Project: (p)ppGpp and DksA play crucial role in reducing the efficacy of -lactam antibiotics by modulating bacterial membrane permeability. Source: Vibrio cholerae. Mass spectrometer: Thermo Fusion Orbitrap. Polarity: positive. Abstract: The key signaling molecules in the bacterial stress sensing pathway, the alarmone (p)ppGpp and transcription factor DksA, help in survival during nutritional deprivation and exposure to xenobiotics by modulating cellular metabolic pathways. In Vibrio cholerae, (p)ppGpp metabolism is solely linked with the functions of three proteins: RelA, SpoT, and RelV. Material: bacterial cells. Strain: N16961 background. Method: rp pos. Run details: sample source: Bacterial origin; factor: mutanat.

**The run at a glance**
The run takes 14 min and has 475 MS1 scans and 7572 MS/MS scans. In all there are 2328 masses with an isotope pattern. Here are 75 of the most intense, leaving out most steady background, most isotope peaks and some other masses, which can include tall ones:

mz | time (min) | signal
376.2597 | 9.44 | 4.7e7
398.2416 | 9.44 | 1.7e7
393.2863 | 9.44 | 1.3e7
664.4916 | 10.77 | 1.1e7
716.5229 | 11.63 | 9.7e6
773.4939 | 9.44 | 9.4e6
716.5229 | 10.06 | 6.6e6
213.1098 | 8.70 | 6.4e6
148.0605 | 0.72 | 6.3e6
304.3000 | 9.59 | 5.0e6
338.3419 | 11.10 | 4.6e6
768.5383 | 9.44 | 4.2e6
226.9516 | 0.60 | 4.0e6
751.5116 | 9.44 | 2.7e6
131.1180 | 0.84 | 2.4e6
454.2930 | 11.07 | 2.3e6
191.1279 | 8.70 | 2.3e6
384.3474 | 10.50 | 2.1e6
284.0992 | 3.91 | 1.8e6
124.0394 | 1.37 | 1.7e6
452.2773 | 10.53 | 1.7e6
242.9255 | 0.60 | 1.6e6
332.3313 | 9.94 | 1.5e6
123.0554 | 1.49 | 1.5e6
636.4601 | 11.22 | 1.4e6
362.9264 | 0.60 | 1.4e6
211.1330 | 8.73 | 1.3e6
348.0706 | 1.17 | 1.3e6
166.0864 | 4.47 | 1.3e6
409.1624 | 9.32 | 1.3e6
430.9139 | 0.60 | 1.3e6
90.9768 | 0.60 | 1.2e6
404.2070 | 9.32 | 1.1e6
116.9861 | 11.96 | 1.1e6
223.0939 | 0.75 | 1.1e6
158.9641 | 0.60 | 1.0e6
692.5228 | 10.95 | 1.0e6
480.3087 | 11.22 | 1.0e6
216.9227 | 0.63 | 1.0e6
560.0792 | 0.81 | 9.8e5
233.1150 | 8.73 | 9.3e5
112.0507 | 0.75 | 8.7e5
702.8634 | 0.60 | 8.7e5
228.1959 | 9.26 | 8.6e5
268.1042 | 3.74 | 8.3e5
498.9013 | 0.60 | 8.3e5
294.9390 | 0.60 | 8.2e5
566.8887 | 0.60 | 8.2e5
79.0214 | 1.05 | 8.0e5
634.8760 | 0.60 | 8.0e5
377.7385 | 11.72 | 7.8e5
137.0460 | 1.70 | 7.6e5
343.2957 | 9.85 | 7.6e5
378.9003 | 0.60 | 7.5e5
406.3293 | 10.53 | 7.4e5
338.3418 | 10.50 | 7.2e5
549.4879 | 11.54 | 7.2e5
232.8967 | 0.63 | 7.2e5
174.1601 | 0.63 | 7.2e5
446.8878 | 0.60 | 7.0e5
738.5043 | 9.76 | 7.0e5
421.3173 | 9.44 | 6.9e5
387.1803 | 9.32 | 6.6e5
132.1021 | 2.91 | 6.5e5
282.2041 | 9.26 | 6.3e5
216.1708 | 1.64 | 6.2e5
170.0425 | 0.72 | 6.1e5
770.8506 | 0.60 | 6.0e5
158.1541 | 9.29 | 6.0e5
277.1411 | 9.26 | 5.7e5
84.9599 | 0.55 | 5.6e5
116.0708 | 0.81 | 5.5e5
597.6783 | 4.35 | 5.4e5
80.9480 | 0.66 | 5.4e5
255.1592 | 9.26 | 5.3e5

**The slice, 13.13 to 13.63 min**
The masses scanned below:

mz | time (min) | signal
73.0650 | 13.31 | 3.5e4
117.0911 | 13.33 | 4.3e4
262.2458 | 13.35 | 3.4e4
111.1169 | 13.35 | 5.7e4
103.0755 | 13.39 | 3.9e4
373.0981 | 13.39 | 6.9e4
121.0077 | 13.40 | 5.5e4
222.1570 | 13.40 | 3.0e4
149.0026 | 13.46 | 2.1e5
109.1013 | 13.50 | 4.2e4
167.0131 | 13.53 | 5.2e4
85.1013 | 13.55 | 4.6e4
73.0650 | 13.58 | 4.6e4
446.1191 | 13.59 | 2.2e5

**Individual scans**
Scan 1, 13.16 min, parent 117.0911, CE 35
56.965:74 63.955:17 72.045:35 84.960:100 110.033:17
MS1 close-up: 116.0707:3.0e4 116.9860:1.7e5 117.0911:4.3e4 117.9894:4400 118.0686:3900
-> Likely formula C6H12O2 ([M+H]+, ion C6H13O2+). Much of the strong signal is not assigned to this ion. The spectrum may be mixed.

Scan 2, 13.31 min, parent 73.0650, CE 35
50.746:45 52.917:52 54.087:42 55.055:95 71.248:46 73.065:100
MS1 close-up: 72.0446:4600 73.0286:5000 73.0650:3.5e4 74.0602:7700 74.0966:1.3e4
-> Mass differences fit H2O to 55.055. Composition C4H9O+; not identified further.

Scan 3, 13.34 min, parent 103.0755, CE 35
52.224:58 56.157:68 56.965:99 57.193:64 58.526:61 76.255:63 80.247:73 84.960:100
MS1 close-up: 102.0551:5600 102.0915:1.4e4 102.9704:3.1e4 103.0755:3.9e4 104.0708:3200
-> Composition C5H11O2+; not identified further. A better scan would help confirm this. Much of the strong signal is not assigned to this ion.

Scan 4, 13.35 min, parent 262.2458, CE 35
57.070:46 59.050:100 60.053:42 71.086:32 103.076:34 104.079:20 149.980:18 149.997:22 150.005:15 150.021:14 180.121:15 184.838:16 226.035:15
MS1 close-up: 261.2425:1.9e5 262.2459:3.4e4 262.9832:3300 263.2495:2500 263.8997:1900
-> Likely formula C15H32O3 ([M+H]+, ion C15H33O3+). What was isolated is the M+1 isotope of that ion.

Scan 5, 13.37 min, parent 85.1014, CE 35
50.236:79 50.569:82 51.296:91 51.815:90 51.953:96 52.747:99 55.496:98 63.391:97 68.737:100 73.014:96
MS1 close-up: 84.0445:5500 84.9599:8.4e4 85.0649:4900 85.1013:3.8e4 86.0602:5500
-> Best ion formula, uncertain: C6H13+. A better scan would help confirm this. Much of the strong signal is not assigned to this ion. The spectrum may be mixed.

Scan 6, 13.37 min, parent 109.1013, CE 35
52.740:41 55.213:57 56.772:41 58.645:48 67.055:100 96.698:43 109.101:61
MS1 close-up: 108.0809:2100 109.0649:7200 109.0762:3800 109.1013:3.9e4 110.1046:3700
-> Mass differences fit C3H6 to 67.055. Composition C8H13+; not identified further. A better scan would help confirm this. Much of the strong signal is not assigned to this ion.

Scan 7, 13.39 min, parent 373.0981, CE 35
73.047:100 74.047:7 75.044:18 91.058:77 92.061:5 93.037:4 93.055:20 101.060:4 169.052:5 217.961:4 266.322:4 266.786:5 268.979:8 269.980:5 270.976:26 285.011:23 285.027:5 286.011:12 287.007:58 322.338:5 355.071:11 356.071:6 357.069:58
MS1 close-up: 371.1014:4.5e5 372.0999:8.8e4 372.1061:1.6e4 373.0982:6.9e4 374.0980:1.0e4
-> Likely siloxane background ion.

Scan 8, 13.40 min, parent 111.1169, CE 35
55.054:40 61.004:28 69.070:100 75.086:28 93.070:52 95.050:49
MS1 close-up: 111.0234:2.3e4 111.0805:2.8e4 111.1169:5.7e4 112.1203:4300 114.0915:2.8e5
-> Mass differences fit C3H6 to 69.070, C4H8 to 55.054. Composition C8H15+; not identified further. A better scan would help confirm this.

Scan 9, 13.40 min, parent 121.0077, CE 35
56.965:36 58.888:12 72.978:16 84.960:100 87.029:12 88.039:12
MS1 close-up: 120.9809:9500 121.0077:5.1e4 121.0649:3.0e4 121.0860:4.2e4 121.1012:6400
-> Likely calcium adduct ion: CaC4H5N2+. A better scan would help confirm this. The spectrum may be mixed.

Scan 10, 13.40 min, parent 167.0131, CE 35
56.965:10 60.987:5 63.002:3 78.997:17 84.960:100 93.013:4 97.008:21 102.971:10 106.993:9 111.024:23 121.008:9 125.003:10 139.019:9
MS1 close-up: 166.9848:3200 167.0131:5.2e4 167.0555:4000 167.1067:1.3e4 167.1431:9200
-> Likely calcium adduct ion: CaC5H7N2O2+.

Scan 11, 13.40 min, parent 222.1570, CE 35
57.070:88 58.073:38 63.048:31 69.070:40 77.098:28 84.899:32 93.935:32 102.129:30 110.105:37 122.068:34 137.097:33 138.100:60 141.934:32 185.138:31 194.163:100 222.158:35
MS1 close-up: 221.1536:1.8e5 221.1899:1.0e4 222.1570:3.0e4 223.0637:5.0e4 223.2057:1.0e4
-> Mass differences fit CO to 194.163. Composition C14H21O2+; not identified further. What was isolated is the M+1 isotope of that ion.

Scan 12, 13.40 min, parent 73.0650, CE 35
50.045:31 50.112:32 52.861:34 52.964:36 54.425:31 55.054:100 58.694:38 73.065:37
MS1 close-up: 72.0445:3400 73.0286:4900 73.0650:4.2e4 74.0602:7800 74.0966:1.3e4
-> Mass differences fit H2O to 55.054. Likely formula C4H8O ([M+H]+, ion C4H9O+). Much of the strong signal is not assigned to this ion.

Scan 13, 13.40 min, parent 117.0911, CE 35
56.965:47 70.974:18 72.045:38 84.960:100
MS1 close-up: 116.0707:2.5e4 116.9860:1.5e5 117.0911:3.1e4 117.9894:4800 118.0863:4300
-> Likely formula C6H12O2 ([M+H]+, ion C6H13O2+). Much of the strong signal is not assigned to this ion. The spectrum may be mixed.

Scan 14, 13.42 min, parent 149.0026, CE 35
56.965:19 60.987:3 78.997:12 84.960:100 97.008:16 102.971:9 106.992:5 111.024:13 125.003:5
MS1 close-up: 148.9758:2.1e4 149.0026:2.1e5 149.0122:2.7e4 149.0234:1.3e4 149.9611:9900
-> Likely calcium adduct ion: CaC5H5N2O+.

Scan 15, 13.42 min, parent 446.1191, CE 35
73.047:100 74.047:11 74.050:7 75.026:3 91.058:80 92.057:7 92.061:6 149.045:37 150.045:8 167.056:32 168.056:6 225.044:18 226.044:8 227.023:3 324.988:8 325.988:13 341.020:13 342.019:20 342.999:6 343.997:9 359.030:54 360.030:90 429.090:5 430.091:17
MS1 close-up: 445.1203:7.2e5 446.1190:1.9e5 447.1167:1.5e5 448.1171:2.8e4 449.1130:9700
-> Likely siloxane background ion.

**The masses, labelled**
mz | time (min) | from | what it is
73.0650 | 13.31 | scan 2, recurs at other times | probably C4H9O+ (perhaps background, or a peak's tail)
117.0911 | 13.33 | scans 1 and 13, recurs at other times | probably C6H12O2 [M+H]+ (the spectrum may be mixed) (perhaps background, or a peak's tail)
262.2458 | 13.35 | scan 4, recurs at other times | perhaps an isotope peak of C15H33O3+ (perhaps background, or a peak's tail)
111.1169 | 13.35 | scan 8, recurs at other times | probably C8H15+ (perhaps background, or a peak's tail)
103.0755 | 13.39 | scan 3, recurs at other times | probably C5H11O2+ (the spectrum may be mixed) (perhaps background, or a peak's tail)
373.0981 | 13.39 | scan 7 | probably a siloxane background ion
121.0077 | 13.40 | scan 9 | probably a calcium adduct ion
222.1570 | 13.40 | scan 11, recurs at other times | perhaps an isotope peak of C14H21O2+ (perhaps background, or a peak's tail)
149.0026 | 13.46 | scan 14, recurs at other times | probably a calcium adduct ion (perhaps background, or a peak's tail)
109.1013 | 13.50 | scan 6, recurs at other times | probably C8H13+ (the spectrum may be mixed) (perhaps background, or a peak's tail)
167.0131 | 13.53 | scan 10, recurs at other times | probably a calcium adduct ion (perhaps background, or a peak's tail)
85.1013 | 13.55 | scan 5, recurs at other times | tentatively C6H13+ (the spectrum may be mixed) (perhaps background, or a peak's tail)
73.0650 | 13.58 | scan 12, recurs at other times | probably C4H8O [M+H]+ (the spectrum may be mixed) (perhaps background, or a peak's tail)
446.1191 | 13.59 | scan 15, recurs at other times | probably a siloxane background ion (perhaps background, or a peak's tail)